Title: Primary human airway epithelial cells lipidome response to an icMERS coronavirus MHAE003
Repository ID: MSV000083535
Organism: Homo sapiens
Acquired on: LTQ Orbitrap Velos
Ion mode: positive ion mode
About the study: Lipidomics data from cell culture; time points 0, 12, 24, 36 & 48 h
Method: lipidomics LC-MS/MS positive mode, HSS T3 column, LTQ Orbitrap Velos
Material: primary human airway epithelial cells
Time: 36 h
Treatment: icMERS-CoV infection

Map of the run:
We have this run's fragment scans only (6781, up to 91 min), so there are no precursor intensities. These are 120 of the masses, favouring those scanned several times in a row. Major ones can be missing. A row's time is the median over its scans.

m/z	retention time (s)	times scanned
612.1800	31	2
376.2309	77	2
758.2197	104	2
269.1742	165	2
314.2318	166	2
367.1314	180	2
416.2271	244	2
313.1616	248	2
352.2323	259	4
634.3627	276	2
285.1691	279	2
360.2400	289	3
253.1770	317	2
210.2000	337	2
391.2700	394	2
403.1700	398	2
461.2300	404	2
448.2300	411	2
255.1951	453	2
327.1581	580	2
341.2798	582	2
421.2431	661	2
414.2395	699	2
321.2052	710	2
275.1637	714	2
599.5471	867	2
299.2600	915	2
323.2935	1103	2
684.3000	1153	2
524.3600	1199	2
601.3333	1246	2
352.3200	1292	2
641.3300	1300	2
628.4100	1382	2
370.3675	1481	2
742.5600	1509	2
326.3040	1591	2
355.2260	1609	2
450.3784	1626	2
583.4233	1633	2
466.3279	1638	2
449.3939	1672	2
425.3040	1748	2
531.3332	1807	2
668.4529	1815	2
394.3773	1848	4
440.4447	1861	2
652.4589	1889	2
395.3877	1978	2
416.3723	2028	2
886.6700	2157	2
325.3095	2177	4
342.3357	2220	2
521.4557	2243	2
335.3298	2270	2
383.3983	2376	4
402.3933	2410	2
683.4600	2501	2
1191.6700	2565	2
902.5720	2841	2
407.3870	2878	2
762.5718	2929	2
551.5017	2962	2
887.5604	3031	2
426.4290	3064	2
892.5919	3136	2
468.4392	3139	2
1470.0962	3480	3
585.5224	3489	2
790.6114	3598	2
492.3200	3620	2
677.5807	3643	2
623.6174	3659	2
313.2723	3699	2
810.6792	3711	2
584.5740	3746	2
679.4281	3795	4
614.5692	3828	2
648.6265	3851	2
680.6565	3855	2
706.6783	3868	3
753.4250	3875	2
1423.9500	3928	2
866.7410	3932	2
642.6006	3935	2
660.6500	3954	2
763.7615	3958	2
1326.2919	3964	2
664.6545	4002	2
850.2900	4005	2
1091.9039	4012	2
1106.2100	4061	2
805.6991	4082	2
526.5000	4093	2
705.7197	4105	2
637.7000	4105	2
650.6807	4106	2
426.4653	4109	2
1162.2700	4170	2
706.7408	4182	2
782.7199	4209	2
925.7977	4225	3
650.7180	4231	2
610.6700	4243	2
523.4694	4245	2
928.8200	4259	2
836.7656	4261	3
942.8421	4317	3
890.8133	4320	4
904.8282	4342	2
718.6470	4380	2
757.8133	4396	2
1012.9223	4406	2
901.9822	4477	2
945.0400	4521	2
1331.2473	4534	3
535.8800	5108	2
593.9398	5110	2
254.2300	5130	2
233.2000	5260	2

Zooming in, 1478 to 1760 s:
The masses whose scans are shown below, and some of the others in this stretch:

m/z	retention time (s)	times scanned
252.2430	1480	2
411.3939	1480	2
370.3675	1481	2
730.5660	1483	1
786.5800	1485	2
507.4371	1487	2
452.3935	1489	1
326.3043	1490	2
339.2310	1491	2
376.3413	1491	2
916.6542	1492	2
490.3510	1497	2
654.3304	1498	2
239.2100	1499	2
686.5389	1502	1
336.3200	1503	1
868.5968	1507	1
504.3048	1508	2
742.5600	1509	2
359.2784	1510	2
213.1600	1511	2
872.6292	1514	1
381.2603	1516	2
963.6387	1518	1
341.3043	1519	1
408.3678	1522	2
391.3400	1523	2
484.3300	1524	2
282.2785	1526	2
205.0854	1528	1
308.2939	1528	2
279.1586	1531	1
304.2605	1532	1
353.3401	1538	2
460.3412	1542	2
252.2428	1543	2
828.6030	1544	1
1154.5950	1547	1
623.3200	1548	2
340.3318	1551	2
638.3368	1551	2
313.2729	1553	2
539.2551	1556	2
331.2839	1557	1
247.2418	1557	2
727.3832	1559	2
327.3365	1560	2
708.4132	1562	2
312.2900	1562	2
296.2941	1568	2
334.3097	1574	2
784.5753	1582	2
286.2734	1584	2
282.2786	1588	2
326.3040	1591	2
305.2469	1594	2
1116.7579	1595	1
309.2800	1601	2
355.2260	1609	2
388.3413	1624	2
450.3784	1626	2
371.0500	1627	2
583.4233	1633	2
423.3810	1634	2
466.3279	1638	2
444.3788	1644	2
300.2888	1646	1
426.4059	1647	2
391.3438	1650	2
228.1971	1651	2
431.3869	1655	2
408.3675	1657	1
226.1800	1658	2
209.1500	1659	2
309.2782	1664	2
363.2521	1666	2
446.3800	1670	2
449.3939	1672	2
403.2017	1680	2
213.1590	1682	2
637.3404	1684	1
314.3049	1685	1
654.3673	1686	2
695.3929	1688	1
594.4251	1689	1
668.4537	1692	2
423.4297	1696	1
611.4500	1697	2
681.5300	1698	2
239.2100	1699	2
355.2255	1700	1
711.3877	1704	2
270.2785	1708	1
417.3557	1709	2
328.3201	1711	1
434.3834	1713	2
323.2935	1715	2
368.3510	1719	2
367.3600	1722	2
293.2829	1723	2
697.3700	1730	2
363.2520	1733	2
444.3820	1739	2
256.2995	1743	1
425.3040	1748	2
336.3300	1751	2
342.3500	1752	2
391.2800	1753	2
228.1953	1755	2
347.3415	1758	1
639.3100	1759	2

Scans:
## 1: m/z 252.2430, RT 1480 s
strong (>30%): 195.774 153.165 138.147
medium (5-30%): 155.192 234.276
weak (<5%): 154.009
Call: Composition C15H30N3+; not identified further. A better scan would help confirm this. Much of the strong signal is not assigned to this ion.

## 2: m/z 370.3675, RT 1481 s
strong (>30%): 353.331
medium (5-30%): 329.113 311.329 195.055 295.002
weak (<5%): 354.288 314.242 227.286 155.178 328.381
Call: Tentative composition C23H48NO2+.

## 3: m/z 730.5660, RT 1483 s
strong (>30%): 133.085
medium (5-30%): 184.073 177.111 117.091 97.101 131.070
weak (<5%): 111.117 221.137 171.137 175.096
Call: [M+NH4]+ of C37H76O12; a weak lead is CCCCCCCCCCCCCCCOCCOCCOCCOCCOCCOCCOCCOCCOCCOCCOCCO or something close to it. Confidence 0.56. Likely class: Organooxygen compounds.
Fragment ions:
  97.101: C7H13+
  111.117: C8H15+
  117.091: C6H13O2+
  131.070: C6H11O3+
  133.085: C6H13O3+
  177.111: C8H17O4+

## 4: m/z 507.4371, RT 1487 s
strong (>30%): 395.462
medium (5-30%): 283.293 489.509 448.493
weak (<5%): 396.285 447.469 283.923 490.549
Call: Ranked ion formulas (unconfirmed): C32H59O4+, score 0.13.

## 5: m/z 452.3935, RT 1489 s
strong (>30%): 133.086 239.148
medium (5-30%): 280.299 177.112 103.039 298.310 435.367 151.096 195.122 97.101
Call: [M+NH4]+ of C24H50O6; a weak lead is CCCCCCCCCCCCCCOCCOCCOCCOCCOCCO or something close to it. Confidence 0.52. Likely class: Organooxygen compounds.
Fragment ions:
  97.101: C7H13+
  103.039: C4H7O3+
  151.096: C6H15O4+
  195.122: C8H19O5+
  239.148: C10H23O6+
  435.367: C24H51O6+ loss of NH3
Candidates for C24H50O6 [M+NH4]+, with the chance of each:
  41% CCCCCCCCCCCCCCOCCOCCOCCOCCOCCO
  59% something else

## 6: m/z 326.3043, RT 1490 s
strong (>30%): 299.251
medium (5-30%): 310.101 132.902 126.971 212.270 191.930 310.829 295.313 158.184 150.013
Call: Composition C20H40NO2+; not identified further. Much of the strong signal is not assigned to this ion.

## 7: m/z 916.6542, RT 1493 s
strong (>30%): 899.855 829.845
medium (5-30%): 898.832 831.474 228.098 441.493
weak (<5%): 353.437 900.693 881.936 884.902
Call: Composition C46H94NO16+; not identified further. A better scan would help confirm this. Much of the strong signal is not assigned to this ion.

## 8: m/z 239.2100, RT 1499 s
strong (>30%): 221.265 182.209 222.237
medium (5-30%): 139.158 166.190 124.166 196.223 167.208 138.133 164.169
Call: Composition C14H27N2O+; not identified further. A better scan would help confirm this. Much of the strong signal is not assigned to this ion.

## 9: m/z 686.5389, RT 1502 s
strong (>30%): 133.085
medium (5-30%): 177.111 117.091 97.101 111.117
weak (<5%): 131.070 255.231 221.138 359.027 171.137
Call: [M+NH4]+ of C35H72O11; a weak lead is CCCCCCCCCCCCCCCOCCOCCOCCOCCOCCOCCOCCOCCOCCOCCO or something close to it. Confidence 0.52. Likely class: Organooxygen compounds.
Fragment ions:
  97.101: C7H13+
  111.117: C8H15+
  117.091: C6H13O2+
  131.070: C6H11O3+
  133.085: C6H13O3+
  177.111: C8H17O4+

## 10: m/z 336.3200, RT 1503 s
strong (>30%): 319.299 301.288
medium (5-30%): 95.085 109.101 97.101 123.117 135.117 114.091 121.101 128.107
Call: By mass alone: 135.117 C10H15+, 123.117 C9H15+, 121.101 C9H13+, 109.101 C8H13+, 97.101 C7H13+, 95.085 C7H11+.

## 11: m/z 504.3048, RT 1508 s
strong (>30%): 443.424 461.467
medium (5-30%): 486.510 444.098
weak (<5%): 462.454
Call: Composition C23H48NNaO7P+; not identified further. A better scan would help confirm this. Much of the strong signal is not assigned to this ion.

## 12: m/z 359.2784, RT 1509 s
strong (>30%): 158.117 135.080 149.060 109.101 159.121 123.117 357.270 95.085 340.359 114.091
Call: By mass alone: 123.117 C9H15+, 109.101 C8H13+, 95.085 C7H11+.

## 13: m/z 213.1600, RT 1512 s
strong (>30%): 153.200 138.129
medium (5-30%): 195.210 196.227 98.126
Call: Composition C11H21N2O2+; not identified further. A better scan would help confirm this. Much of the strong signal is not assigned to this ion.

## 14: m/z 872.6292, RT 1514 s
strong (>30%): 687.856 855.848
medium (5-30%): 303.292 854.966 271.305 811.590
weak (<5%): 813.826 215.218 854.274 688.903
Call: Tentative composition C44H90NO15+. A better scan would help confirm this. Much of the strong signal is not assigned to this ion.

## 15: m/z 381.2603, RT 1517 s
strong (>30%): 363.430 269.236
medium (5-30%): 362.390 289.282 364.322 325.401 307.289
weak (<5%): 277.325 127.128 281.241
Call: Composition C20H38NaO5+; not identified further. A better scan would help confirm this. Much of the strong signal is not assigned to this ion.

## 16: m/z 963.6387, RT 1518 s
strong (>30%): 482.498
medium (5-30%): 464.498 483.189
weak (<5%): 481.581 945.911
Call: Tentatively the lipid LPE 18:0 (C23H48NO7P, [2M+H]+). Another ion of the same compound would help confirm this. Confidence 0.59.

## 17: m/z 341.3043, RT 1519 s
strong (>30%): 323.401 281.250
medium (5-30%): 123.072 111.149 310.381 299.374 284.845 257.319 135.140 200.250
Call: Tentative composition C21H41O3+. A better scan would help confirm this.

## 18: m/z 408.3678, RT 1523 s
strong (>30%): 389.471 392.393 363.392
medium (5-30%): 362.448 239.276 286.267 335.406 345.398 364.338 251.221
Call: Tentative composition C22H50NO5+. Another ion of the same compound would help confirm this.

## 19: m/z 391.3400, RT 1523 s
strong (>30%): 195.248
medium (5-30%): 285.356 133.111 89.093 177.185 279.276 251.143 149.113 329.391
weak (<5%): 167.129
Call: Composition C22H47O5+; not identified further. A better scan would help confirm this. Much of the strong signal is not assigned to this ion.

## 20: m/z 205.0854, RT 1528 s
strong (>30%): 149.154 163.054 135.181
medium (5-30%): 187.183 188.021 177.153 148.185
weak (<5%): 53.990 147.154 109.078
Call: Composition C12H13O3+; not identified further. A better scan would help confirm this. Much of the strong signal is not assigned to this ion.

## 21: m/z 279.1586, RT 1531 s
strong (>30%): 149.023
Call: [M+H]+ of C16H22O4; a weak lead is Dibutyl phthalate, CCCCOC(=O)c1ccccc1C(=O)OCCCC or something close to it. Confidence 0.52. Likely class: Benzene and substituted derivatives.
Fragment ions:
  149.023: C8H5O3+

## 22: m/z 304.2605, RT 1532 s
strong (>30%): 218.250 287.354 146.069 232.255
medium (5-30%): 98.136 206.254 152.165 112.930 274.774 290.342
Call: Composition C18H35NNaO+; not identified further. Another ion of the same compound would help confirm this.

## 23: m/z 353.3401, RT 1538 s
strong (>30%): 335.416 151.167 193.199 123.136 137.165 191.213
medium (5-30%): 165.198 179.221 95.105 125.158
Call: Composition C23H45O2+; not identified further. A better scan would help confirm this. Much of the strong signal is not assigned to this ion.

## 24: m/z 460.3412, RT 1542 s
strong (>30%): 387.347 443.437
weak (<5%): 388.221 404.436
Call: Composition C28H46NO4+; not identified further. A better scan would help confirm this. Confidence 0.91.
Fragment ions:
  387.347: C26H45NO+•
Candidates for C28H42O4 [M+NH4]+, with the chance of each:
  17% CC(C)(C)c1cc(OOc2cc(C(C)(C)C)c(O)c(C(C)(C)C)c2)cc(C(C)(C)C)c1O
  83% something else

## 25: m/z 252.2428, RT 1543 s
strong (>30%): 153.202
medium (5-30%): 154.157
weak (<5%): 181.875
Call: Composition C15H30N3+; not identified further. A better scan would help confirm this. Much of the strong signal is not assigned to this ion.

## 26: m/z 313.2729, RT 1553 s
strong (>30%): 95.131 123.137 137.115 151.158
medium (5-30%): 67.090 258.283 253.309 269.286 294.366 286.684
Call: Composition C19H37O3+; not identified further. A better scan would help confirm this. Much of the strong signal is not assigned to this ion.

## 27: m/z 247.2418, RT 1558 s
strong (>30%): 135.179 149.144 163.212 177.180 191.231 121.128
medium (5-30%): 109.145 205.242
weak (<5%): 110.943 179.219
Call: Composition C18H31+; not identified further. A better scan would help confirm this. Much of the strong signal is not assigned to this ion.

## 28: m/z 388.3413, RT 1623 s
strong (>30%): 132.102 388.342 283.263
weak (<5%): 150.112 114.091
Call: Likely 2-[bis(2-hydroxyethyl)amino]ethyl hexadecanoate, CCCCCCCCCCCCCCCC(=O)OCCN(CCO)CCO or a close isomer (C22H45NO4, [M+H]+). Confidence 0.71. Likely class: Fatty Acyls.
Fragment ions:
  132.102: C6H14NO2+
  283.263: C18H35O2+
  388.342: C22H46NO4+ precursor

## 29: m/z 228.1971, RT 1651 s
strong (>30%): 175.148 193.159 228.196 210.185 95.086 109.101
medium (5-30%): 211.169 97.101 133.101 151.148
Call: By mass alone: 151.148 C11H19+, 109.101 C8H13+, 97.101 C7H13+, 95.086 C7H11+.

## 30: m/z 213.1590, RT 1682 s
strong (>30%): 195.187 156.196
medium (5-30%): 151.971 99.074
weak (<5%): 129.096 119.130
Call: Tentative composition C11H21N2O2+. Much of the strong signal is not assigned to this ion.

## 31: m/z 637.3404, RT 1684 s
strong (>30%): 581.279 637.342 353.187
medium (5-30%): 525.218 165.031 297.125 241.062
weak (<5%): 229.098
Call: Neutral losses: C4H8 to 581.279. Ranked ion formulas (unconfirmed): C34H55O7P2+, score 0.29.

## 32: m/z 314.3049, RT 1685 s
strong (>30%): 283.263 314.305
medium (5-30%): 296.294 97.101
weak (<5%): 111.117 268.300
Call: Composition C19H40NO2+; not identified further. Confidence 1.00.
Fragment ions:
  97.101: C7H13+
  283.263: C18H35O2+ loss of CH5N
  296.294: C19H38NO+ loss of H2O
  314.305: C19H40NO2+ precursor

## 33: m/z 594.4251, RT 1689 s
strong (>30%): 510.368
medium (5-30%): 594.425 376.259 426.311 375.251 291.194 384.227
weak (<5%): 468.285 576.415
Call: Ranked ion formulas (unconfirmed): C34H61NO5P+, score 0.40.

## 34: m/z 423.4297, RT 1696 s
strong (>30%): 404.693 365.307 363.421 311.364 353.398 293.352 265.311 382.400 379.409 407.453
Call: Tentative composition C27H55N2O+. A better scan would help confirm this. Much of the strong signal is not assigned to this ion.

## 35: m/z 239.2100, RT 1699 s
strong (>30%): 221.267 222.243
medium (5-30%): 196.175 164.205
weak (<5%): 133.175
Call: Composition C14H27N2O+; not identified further. A better scan would help confirm this. Much of the strong signal is not assigned to this ion.

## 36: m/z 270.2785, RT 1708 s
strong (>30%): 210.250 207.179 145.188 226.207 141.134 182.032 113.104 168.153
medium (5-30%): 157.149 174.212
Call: Tentative composition C17H36NO+. A better scan would help confirm this. Much of the strong signal is not assigned to this ion.

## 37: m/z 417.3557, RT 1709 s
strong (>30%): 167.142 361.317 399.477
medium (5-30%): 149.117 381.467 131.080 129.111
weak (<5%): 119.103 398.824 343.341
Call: By mass alone: 149.117 C7H17O3+, 131.080 C5H11N2O2+.

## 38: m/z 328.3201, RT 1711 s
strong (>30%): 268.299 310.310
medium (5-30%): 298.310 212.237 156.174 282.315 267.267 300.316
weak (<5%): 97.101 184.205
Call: Likely formula C20H41NO2 ([M+H]+, ion C20H42NO2+). Confidence 0.84.
Fragment ions:
  97.101: C7H13+
  156.174: C10H22N+
  212.237: C14H30N+
  267.267: C18H35O+ loss of C2H7NO
  268.299: C18H38N+ loss of C2H4O2
  282.315: C19H40N+ loss of CH2O2
  298.310: C19H40NO+ loss of CH2O
  310.310: C20H40NO+ loss of H2O
Candidates for C20H41NO2 [M+H]+, with the chance of each:
  10% N-[(2S,3R)-3-hydroxyoctadecan-2-yl]acetamide, CCCCCCCCCCCCCCCC(O)C(C)NC(C)=O
  7% N-(18-hydroxyoctadecyl)acetamide, CC(=O)NCCCCCCCCCCCCCCCCCCO
  4% NAE 18:0, CCCCCCCCCCCCCCCCCC(=O)NCCO
  79% something else

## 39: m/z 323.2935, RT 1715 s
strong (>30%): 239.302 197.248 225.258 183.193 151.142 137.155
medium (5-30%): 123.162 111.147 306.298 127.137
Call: Composition C21H39O2+; not identified further. A better scan would help confirm this. Much of the strong signal is not assigned to this ion.

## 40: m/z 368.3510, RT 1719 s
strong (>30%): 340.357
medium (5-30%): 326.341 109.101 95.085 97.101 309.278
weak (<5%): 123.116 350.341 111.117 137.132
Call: Tentative composition C23H46NO2+. Confidence 0.81.
Fragment ions:
  95.085: C7H11+
  97.101: C7H13+
  109.101: C8H13+
  111.117: C8H15+
  123.116: C9H15+
  309.278: C20H37O2+ loss of C3H9N
  326.341: C21H44NO+ loss of C2H2O
  340.357: C22H46NO+ loss of CO
  350.341: C23H44NO+ loss of H2O

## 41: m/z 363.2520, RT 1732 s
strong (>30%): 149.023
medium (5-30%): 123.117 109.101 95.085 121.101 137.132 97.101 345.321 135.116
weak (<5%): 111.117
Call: Likely formula C22H34O4 ([M+H]+, ion C22H35O4+). Confidence 0.95.
Fragment ions:
  95.085: C7H11+
  97.101: C7H13+
  109.101: C8H13+
  111.117: C8H15+
  121.101: C9H13+
  123.117: C9H15+
  135.116: C10H15+
  137.132: C10H17+
  149.023: C8H5O3+

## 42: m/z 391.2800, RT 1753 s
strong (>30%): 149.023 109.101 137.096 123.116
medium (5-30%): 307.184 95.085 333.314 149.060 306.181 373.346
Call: Tentative composition C24H39O4+. A better scan would help confirm this. Confidence 0.57.
Fragment ions:
  95.085: C7H11+
  109.101: C8H13+
  123.116: C9H15+
  137.096: C9H13O+
  149.023: C8H5O3+
  149.060: C9H9O2+
  306.181: C18H26O4+•

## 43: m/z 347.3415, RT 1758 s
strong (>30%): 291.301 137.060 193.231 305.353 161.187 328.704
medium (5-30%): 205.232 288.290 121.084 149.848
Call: Tentative composition C23H43N2+. Much of the strong signal is not assigned to this ion.

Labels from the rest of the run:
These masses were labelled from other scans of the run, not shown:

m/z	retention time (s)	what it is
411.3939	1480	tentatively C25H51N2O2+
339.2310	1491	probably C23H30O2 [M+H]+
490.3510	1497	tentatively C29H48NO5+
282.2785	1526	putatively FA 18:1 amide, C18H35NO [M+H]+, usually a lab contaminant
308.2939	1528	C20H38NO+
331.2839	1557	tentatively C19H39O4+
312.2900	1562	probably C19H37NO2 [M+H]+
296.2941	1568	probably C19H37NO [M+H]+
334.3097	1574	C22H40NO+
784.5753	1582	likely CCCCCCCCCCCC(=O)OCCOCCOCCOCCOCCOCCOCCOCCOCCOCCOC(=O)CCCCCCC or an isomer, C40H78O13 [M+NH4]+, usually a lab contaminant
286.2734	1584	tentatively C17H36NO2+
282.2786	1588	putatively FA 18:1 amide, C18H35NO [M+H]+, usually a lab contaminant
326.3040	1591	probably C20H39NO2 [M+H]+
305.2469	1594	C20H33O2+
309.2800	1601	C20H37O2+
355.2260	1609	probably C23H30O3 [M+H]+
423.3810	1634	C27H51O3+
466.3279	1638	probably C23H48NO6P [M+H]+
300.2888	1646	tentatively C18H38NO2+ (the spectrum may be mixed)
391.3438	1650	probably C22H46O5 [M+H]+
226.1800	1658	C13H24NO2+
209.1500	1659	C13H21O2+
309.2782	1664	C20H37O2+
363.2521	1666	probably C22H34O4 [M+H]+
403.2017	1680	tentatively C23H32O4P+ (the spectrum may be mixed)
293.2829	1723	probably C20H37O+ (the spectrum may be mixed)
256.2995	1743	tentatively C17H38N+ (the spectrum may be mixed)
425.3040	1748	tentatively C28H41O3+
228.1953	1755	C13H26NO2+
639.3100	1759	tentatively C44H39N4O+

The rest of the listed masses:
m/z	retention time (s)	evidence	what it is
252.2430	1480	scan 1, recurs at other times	probably C15H30N3+ (the spectrum may be mixed) (perhaps background, or a peak's tail)
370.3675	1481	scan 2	tentatively C23H48NO2+
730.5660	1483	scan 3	tentatively CCCCCCCCCCCCCCCOCCOCCOCCOCCOCCOCCOCCOCCOCCOCCOCCO or an isomer, C37H76O12 [M+NH4]+, usually a lab contaminant
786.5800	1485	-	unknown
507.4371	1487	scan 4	unknown
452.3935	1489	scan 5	tentatively CCCCCCCCCCCCCCOCCOCCOCCOCCOCCO or an isomer, C24H50O6 [M+NH4]+, usually a lab contaminant
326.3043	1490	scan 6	probably C20H40NO2+ (the spectrum may be mixed)
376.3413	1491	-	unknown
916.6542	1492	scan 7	probably C46H94NO16+ (the spectrum may be mixed)
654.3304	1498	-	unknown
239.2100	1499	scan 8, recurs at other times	probably C14H27N2O+ (the spectrum may be mixed) (perhaps background, or a peak's tail)
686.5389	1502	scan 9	tentatively CCCCCCCCCCCCCCCOCCOCCOCCOCCOCCOCCOCCOCCOCCOCCO or an isomer, C35H72O11 [M+NH4]+, usually a lab contaminant
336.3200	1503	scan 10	unknown
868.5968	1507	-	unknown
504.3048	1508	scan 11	probably C23H48NNaO7P+ (the spectrum may be mixed)
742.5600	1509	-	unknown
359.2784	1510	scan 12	unknown
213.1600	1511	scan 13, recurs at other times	probably C11H21N2O2+ (the spectrum may be mixed) (perhaps background, or a peak's tail)
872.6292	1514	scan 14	tentatively C44H90NO15+ (the spectrum may be mixed)
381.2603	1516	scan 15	probably C20H38NaO5+ (the spectrum may be mixed)
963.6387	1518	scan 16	tentatively LPE 18:0, C23H48NO7P [2M+H]+
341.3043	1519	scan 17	tentatively C21H41O3+
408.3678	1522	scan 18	tentatively C22H50NO5+
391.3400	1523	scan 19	probably C22H47O5+ (the spectrum may be mixed)
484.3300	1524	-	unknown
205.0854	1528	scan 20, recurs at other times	probably C12H13O3+ (the spectrum may be mixed) (perhaps background, or a peak's tail)
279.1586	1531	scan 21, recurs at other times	tentatively Dibutyl phthalate or an isomer, C16H22O4 [M+H]+, usually a lab contaminant (perhaps background, or a peak's tail)
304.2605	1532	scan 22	probably C18H35NNaO+
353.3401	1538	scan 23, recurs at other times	probably C23H45O2+ (the spectrum may be mixed) (perhaps background, or a peak's tail)
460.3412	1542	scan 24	probably C28H46NO4+
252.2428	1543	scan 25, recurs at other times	probably C15H30N3+ (the spectrum may be mixed) (perhaps background, or a peak's tail)
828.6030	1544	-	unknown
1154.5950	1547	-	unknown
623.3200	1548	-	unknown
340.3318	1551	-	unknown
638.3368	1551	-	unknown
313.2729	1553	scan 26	probably C19H37O3+ (the spectrum may be mixed)
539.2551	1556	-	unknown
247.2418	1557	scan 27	probably C18H31+ (the spectrum may be mixed)
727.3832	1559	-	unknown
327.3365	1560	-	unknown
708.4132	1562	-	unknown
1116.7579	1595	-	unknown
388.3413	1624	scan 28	likely 2-[bis(2-hydroxyethyl)amino]ethyl hexadecanoate or an isomer, C22H45NO4 [M+H]+, usually a lab contaminant
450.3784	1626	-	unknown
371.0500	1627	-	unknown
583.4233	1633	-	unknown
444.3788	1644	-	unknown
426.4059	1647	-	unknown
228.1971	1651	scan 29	unknown
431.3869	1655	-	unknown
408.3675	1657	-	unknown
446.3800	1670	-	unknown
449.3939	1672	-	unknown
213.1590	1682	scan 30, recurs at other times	tentatively C11H21N2O2+ (the spectrum may be mixed) (perhaps background, or a peak's tail)
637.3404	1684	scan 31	unknown
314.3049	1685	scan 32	C19H40NO2+
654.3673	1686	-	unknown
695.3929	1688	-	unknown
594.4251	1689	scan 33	unknown
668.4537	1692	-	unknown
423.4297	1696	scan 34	tentatively C27H55N2O+ (the spectrum may be mixed)
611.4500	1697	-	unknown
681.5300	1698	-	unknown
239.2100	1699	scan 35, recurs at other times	probably C14H27N2O+ (the spectrum may be mixed) (perhaps background, or a peak's tail)
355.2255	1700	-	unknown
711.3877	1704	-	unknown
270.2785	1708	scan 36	tentatively C17H36NO+ (the spectrum may be mixed)
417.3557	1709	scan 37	unknown
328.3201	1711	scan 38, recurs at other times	probably C20H41NO2 [M+H]+ (perhaps background, or a peak's tail)
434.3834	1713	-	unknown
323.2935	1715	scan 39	probably C21H39O2+ (the spectrum may be mixed)
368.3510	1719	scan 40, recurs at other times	tentatively C23H46NO2+ (perhaps background, or a peak's tail)
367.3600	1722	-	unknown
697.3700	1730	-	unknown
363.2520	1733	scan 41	probably C22H34O4 [M+H]+
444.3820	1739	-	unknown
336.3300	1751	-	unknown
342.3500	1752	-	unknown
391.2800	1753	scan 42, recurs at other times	tentatively C24H39O4+ (perhaps background, or a peak's tail)
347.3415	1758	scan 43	tentatively C23H43N2+ (the spectrum may be mixed)